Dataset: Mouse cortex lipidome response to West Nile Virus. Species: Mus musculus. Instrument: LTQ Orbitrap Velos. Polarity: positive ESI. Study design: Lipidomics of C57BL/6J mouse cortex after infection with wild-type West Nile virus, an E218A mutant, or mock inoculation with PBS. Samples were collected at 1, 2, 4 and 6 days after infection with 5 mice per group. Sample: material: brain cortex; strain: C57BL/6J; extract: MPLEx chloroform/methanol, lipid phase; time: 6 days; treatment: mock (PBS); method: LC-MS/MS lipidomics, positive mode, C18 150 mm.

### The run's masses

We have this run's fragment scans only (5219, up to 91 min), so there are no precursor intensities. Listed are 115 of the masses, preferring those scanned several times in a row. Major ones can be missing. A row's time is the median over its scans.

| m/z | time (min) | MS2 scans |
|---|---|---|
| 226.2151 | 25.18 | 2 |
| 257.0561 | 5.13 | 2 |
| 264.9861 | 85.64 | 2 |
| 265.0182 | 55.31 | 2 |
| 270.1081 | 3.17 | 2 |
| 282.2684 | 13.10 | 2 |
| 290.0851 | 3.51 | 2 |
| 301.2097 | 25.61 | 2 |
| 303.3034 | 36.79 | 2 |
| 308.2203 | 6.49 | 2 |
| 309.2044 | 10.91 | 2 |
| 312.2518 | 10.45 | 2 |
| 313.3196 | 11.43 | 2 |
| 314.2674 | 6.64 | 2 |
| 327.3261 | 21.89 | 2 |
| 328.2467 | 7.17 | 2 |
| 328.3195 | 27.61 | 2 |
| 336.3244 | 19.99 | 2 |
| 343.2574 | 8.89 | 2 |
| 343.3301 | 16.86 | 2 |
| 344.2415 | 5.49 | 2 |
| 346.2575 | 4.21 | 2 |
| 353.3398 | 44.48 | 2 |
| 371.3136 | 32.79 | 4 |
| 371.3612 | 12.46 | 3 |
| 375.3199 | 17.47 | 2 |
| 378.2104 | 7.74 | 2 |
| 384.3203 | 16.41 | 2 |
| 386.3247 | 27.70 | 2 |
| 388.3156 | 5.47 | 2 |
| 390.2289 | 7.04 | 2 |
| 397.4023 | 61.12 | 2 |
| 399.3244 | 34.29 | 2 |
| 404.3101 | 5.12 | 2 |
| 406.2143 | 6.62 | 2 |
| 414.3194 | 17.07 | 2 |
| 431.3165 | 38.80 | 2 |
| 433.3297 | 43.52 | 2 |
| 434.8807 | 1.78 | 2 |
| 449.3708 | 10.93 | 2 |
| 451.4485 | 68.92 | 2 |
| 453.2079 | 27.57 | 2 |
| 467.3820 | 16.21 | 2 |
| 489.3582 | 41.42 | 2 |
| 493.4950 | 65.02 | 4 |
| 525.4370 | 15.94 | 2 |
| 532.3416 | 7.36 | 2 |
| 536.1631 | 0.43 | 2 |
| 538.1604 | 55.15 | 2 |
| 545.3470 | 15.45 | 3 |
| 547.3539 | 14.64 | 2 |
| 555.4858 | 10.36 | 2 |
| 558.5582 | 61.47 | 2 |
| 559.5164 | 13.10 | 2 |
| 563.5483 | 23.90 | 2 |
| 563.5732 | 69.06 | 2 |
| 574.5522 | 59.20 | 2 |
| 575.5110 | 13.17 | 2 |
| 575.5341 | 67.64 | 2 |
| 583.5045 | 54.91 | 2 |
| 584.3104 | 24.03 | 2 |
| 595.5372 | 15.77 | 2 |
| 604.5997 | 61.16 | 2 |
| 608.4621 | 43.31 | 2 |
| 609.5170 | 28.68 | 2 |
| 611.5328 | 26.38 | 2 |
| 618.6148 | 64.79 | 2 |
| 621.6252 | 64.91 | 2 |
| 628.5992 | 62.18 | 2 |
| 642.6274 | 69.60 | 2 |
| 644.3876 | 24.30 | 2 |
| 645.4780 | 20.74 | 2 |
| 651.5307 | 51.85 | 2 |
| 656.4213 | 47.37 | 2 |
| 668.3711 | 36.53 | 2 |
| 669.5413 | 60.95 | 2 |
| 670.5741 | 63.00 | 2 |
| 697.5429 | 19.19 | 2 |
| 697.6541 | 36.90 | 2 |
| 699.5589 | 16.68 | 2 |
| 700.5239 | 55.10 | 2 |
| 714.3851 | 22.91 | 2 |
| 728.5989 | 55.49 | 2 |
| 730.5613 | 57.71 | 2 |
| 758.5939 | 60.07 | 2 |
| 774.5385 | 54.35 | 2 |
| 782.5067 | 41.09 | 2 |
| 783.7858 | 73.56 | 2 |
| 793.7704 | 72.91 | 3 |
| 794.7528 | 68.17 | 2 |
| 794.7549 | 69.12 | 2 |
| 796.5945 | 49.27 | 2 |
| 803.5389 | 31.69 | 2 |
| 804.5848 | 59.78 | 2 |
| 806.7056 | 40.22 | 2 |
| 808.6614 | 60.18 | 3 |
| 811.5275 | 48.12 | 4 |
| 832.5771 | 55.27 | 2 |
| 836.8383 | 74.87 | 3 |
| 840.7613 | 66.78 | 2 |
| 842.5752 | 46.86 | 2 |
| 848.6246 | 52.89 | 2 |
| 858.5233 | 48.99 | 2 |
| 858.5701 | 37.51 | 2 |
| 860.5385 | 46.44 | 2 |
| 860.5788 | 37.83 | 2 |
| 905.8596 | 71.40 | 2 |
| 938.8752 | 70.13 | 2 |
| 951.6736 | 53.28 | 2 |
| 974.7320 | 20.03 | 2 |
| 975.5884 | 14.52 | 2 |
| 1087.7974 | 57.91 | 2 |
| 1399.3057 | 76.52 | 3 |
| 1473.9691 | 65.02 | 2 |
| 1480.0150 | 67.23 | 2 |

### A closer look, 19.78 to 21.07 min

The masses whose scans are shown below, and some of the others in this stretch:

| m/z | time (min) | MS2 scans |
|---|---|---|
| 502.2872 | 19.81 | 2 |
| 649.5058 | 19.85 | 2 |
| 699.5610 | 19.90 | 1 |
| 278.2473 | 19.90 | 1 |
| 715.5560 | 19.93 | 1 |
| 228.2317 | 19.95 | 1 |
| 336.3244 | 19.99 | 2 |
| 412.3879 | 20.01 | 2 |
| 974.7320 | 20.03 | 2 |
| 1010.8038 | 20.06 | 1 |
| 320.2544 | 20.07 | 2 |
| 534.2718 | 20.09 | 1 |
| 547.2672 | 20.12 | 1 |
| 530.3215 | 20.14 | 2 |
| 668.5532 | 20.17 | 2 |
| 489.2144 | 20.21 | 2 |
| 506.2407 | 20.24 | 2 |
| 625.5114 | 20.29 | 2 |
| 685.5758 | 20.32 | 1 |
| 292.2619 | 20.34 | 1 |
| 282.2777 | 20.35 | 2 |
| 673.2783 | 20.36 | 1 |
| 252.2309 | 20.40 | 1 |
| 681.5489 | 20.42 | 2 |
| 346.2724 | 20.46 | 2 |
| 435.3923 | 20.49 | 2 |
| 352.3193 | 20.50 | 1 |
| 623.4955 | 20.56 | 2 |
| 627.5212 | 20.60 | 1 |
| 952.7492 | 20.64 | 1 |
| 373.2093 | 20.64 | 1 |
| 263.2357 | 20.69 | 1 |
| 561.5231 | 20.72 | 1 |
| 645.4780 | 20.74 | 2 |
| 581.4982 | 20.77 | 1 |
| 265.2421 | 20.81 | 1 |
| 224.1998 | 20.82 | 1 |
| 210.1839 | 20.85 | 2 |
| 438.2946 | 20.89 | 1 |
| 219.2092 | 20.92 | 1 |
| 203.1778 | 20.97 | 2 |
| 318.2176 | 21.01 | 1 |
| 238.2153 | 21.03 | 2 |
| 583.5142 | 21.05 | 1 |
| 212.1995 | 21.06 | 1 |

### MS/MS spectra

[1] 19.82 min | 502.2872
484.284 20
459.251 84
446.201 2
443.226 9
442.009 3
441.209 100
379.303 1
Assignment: Best ion formula, uncertain: C23H46NNaO7P+.

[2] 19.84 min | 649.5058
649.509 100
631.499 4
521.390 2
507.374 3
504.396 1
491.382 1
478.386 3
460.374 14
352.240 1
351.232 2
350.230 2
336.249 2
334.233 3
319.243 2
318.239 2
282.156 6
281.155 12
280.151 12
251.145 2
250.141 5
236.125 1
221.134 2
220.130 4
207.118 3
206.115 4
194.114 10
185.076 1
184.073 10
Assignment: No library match. No confident formula. Precursor loses H2O to 631.499.

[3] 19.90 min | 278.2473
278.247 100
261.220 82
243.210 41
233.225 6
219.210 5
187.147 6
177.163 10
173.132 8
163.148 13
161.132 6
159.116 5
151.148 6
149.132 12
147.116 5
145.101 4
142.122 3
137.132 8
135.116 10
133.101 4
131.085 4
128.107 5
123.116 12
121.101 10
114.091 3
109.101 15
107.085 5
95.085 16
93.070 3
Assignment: The ion is C18H32NO+. (p = 0.98).
Fragment ions: 278.247 precursor | 261.220 C18H29O+ (NH3 lost) | 243.210 C18H27+ (H2O + NH3 lost) | 233.225 C17H29+ (CH3NO lost) | 219.210 C16H27+ (C2H5NO lost) | 177.163 C13H21+ (C5H11NO lost) | 163.148 C12H19+ (C6H13NO lost) | 161.132 C12H17+ (C6H15NO lost) | 151.148 C11H19+ (C7H13NO lost) | 149.132 C11H17+ (C7H15NO lost) | 147.116 C11H15+ (C7H17NO lost) | 145.101 C11H13+ | 142.122 C8H16NO+ (C10H16 lost) | 137.132 C10H17+ (C8H15NO lost) | 135.116 C10H15+ (C8H17NO lost) | 133.101 C10H13+ (C8H19NO lost) | 131.085 C10H11+ | 128.107 C7H14NO+ (C11H18 lost) | 123.116 C9H15+ (C9H17NO lost) | 121.101 C9H13+ (C9H19NO lost) | 114.091 C6H12NO+ (C12H20 lost) | 109.101 C8H13+ (C10H19NO lost) | 107.085 C8H11+ (C10H21NO lost) | 95.085 C7H11+ (C11H21NO lost)

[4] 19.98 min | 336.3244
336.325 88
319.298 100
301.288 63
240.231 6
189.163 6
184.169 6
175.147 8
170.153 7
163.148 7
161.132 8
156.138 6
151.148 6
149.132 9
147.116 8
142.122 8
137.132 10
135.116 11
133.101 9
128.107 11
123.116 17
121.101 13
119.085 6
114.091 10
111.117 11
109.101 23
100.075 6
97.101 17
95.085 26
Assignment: The ion is C22H42NO+. (p = 0.99).
Fragment ions: 336.325 precursor | 319.298 C22H39O+ (NH3 lost) | 301.288 C22H37+ (H2O + NH3 lost) | 240.231 C15H30NO+ (C7H12 lost) | 184.169 C11H22NO+ (C11H20 lost) | 175.147 C13H19+ | 170.153 C10H20NO+ (C12H22 lost) | 163.148 C12H19+ (C10H23NO lost) | 161.132 C12H17+ | 156.138 C9H18NO+ (C13H24 lost) | 151.148 C11H19+ (C11H23NO lost) | 149.132 C11H17+ (C11H25NO lost) | 147.116 C11H15+ | 142.122 C8H16NO+ (C14H26 lost) | 137.132 C10H17+ (C12H25NO lost) | 135.116 C10H15+ | 133.101 C10H13+ | 128.107 C7H14NO+ | 123.116 C9H15+ | 121.101 C9H13+ | 119.085 C9H11+ | 114.091 C6H12NO+ | 111.117 C8H15+ | 109.101 C8H13+ | 100.075 C5H10NO+ | 97.101 C7H13+ | 95.085 C7H11+

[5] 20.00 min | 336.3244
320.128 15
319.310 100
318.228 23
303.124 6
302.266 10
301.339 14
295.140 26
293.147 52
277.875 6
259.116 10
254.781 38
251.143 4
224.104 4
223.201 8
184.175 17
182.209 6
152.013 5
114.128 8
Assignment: The ion is C22H42NO+. A better scan would help confirm this. Much of the strong signal is not assigned to this ion.

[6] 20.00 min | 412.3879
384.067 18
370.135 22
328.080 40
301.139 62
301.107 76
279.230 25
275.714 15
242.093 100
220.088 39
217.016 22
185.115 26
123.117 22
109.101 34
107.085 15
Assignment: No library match. No confident formula. Small ions: 123.117 C9H15+, 109.101 C8H13+, 107.085 C8H11+.

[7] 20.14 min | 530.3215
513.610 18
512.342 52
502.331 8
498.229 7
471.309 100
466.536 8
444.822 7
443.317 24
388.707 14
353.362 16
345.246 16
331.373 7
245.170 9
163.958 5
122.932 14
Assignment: The ion is C27H49NO7P+. A better scan would help confirm this.

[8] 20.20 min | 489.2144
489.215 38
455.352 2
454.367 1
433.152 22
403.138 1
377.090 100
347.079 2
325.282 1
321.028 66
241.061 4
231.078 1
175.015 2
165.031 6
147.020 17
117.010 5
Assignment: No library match. Tentative formulas, best first: C23H39O7P2+, score 0.28; C28H35NaO4P+, score 0.10. Precursor loses C4H8 to 433.152.

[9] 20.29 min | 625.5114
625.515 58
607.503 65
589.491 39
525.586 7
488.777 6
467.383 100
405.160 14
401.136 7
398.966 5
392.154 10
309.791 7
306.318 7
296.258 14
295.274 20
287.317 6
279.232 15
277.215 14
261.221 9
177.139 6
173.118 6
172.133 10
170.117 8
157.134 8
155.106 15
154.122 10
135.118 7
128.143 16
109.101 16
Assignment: Likely formula C36H68N2O6 ([M+H]+, ion C36H69N2O6+). (p = 0.83).
Fragment ions: 625.515 precursor | 607.503 C36H67N2O5+ (H2O lost) | 589.491 C36H65N2O4+ (2 H2O lost) | 467.383 C27H51N2O4+ (C9H18O2 lost) | 296.258 C18H34NO2+ | 295.274 C18H35N2O+ | 279.232 C18H31O2+ | 277.215 C18H29O2+ | 261.221 C18H29O+ | 172.133 C9H18NO2+ | 170.117 C9H16NO2+ | 157.134 C8H17N2O+ | 155.106 C9H15O2+ | 154.122 C9H16NO+ | 128.143 C8H18N+ | 109.101 C8H13+

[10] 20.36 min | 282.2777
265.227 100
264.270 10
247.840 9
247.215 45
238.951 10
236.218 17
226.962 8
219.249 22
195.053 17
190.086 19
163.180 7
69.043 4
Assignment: Best ion formula, uncertain: C18H36NO+. Much of the strong signal is not assigned to this ion.

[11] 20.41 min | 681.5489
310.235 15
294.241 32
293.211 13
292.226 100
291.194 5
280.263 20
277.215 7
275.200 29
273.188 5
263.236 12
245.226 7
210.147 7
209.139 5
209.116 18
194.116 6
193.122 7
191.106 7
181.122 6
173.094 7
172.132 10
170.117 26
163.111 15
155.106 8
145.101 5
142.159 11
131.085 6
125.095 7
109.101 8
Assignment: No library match. No confident formula. Small ions: 145.101 C11H13+, 142.159 C9H20N+, 131.085 C10H11+, 109.101 C8H13+.

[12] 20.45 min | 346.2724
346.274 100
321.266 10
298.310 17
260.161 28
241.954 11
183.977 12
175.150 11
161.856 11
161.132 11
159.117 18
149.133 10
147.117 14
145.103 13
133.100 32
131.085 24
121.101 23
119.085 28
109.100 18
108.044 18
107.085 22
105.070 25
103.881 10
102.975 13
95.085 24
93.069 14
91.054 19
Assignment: The ion is C22H36NO2+. (p = 0.98).
Fragment ions: 346.274 precursor | 321.266 C20H35NO2+• | 161.132 C12H17+ (C10H19NO2 lost) | 159.117 C12H15+ (C10H21NO2 lost) | 147.117 C11H15+ (C11H21NO2 lost) | 133.100 C10H13+ | 131.085 C10H11+ | 121.101 C9H13+ | 119.085 C9H11+ | 109.100 C8H13+ | 108.044 C6H6NO+ | 107.085 C8H11+ | 105.070 C8H9+ | 95.085 C7H11+ | 93.069 C7H9+ | 91.054 C7H7+

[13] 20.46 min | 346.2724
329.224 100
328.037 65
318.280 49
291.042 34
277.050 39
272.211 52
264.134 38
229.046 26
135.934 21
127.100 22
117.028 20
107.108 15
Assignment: Best ion formula, uncertain: C22H36NO2+.

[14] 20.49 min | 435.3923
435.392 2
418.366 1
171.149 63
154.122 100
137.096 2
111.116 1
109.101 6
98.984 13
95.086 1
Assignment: The ion is C27H51N2O2+. (p = 1.00).
Fragment ions: 435.392 precursor | 171.149 C9H19N2O+ | 154.122 C9H16NO+ | 109.101 C8H13+

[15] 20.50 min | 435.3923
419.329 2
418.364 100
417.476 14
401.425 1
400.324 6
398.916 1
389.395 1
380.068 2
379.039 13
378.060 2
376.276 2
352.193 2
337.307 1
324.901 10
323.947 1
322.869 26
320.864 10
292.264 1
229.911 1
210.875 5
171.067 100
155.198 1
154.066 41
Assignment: The ion is C27H51N2O2+. A better scan would help confirm this.

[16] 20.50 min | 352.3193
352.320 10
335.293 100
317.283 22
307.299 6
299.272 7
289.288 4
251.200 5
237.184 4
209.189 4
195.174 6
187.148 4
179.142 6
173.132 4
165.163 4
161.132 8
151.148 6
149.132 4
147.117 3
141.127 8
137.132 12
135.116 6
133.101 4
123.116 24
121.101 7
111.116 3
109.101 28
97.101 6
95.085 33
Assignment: The ion is C22H42NO2+. (p = 0.99).
Fragment ions: 352.320 precursor | 335.293 C22H39O2+ (NH3 lost) | 317.283 C22H37O+ (H2O + NH3 lost) | 307.299 C21H39O+ (CH3NO lost) | 299.272 C22H35+ (2 H2O + NH3 lost) | 289.288 C21H37+ (CH5NO2 lost) | 251.200 C16H27O2+ (C6H15N lost) | 195.174 C13H23O+ (C9H19NO lost) | 179.142 C12H19O+ (C10H23NO lost) | 161.132 C12H17+ | 151.148 C11H19+ | 149.132 C11H17+ | 141.127 C9H17O+ | 137.132 C10H17+ | 135.116 C10H15+ | 123.116 C9H15+ | 121.101 C9H13+ | 109.101 C8H13+ | 97.101 C7H13+ | 95.085 C7H11+

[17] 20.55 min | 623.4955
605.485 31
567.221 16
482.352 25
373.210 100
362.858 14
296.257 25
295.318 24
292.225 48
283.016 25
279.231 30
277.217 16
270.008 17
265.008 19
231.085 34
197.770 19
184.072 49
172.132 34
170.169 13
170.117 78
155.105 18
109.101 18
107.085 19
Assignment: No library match. No confident formula. Precursor loses H2O to 605.485. Small ions: 109.101 C8H13+, 107.085 C8H11+.

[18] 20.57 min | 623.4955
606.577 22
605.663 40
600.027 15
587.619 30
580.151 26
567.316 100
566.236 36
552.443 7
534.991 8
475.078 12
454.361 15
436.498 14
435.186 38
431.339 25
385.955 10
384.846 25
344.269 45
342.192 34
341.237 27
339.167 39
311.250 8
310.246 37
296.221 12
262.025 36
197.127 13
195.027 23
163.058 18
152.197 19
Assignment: Best ion formula, uncertain: C36H67N2O6+. This ion alone may not settle the call.

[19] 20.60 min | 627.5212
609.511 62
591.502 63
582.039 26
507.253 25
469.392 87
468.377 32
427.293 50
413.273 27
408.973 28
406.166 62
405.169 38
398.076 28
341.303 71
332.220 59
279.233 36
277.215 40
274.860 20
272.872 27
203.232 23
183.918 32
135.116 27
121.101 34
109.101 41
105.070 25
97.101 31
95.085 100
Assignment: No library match. No confident formula. Precursor loses H2O to 609.511, 2 H2O to 591.502. Small ions: 121.101 C9H13+, 109.101 C8H13+, 105.070 C8H9+, 97.101 C7H13+, 95.085 C7H11+.

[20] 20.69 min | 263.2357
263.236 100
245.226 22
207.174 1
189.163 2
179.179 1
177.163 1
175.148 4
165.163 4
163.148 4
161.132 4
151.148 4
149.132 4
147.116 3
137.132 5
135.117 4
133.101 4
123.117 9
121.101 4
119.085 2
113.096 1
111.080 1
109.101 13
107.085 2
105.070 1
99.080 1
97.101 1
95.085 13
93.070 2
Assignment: The ion is C18H31O+. (p = 1.00). Likely class: Fatty Acyls.
Fragment ions: 263.236 precursor | 245.226 C18H29+ (H2O lost) | 207.174 C14H23O+ (C4H8 lost) | 189.163 C14H21+ (C4H10O lost) | 179.179 C13H23+ (C5H8O lost) | 177.163 C13H21+ (C5H10O lost) | 175.148 C13H19+ (C5H12O lost) | 165.163 C12H21+ (C6H10O lost) | 163.148 C12H19+ (C6H12O lost) | 161.132 C12H17+ (C6H14O lost) | 151.148 C11H19+ (C7H12O lost) | 149.132 C11H17+ (C7H14O lost) | 147.116 C11H15+ (C7H16O lost) | 137.132 C10H17+ (C8H14O lost) | 135.117 C10H15+ (C8H16O lost) | 133.101 C10H13+ (C8H18O lost) | 123.117 C9H15+ (C9H16O lost) | 121.101 C9H13+ (C9H18O lost) | 119.085 C9H11+ (C9H20O lost) | 113.096 C7H13O+ (C11H18 lost) | 111.080 C7H11O+ (C11H20 lost) | 109.101 C8H13+ (C10H18O lost) | 107.085 C8H11+ (C10H20O lost) | 105.070 C8H9+ (C10H22O lost) | 99.080 C6H11O+ (C12H20 lost) | 97.101 C7H13+ (C11H18O lost) | 95.085 C7H11+ (C11H20O lost) | 93.070 C7H9+ (C11H22O lost)

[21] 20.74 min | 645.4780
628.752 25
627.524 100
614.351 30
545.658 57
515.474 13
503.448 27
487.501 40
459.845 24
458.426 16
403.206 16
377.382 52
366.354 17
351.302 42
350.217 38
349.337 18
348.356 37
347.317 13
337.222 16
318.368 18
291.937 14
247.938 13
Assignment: Best ion formula, uncertain: C36H66N2NaO6+. A better scan would help confirm this.

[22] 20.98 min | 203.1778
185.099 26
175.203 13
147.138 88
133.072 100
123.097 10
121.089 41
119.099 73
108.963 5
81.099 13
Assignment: The ion is C15H23+. A better scan would help confirm this. Much of the strong signal is not assigned to this ion.

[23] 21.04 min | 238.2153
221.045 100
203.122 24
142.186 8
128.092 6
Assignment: The ion is C15H28NO+. A better scan would help confirm this. Much of the strong signal is not assigned to this ion.

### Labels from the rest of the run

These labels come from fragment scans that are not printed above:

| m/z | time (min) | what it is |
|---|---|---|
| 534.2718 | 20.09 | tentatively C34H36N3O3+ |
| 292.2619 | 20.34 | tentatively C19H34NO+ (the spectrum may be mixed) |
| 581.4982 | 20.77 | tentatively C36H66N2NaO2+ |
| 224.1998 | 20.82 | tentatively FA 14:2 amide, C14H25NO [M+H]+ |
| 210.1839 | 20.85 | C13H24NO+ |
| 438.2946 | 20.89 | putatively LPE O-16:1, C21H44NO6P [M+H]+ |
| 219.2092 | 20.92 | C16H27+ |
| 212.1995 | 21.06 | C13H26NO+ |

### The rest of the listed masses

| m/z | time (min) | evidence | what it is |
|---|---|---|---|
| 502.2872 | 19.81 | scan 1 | tentatively C23H46NNaO7P+ |
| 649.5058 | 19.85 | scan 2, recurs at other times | not assigned (perhaps background, or a peak's tail) |
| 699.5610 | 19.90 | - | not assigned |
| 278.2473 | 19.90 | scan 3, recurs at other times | C18H32NO+ (perhaps background, or a peak's tail) |
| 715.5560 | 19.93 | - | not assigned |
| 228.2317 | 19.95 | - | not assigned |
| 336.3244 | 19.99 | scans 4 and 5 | C22H42NO+ |
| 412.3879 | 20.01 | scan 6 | not assigned |
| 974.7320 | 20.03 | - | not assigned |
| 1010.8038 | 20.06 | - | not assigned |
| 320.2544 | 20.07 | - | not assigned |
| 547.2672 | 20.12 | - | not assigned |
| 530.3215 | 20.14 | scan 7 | probably C27H49NO7P+ |
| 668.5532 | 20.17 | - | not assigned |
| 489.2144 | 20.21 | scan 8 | not assigned |
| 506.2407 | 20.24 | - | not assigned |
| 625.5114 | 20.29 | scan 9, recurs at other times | probably C36H68N2O6 [M+H]+ (perhaps background, or a peak's tail) |
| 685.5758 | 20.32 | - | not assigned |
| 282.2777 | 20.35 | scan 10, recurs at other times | tentatively C18H36NO+ (the spectrum may be mixed) (perhaps background, or a peak's tail) |
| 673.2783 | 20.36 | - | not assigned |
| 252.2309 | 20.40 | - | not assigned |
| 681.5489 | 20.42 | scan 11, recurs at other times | not assigned (perhaps background, or a peak's tail) |
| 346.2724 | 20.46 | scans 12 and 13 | C22H36NO2+ |
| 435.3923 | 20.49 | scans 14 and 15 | C27H51N2O2+ |
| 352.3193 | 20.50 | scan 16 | C22H42NO2+ |
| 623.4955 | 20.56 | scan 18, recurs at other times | tentatively C36H67N2O6+ (perhaps background, or a peak's tail) |
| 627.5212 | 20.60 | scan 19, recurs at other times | not assigned (perhaps background, or a peak's tail) |
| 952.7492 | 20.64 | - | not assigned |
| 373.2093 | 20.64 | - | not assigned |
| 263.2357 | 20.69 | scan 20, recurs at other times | C18H31O+ (perhaps background, or a peak's tail) |
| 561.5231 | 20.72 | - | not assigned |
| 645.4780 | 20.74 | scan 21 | tentatively C36H66N2NaO6+ |
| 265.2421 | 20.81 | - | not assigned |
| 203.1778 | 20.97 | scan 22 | probably C15H23+ (the spectrum may be mixed) |
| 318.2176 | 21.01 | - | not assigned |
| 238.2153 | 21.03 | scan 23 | probably C15H28NO+ (the spectrum may be mixed) |
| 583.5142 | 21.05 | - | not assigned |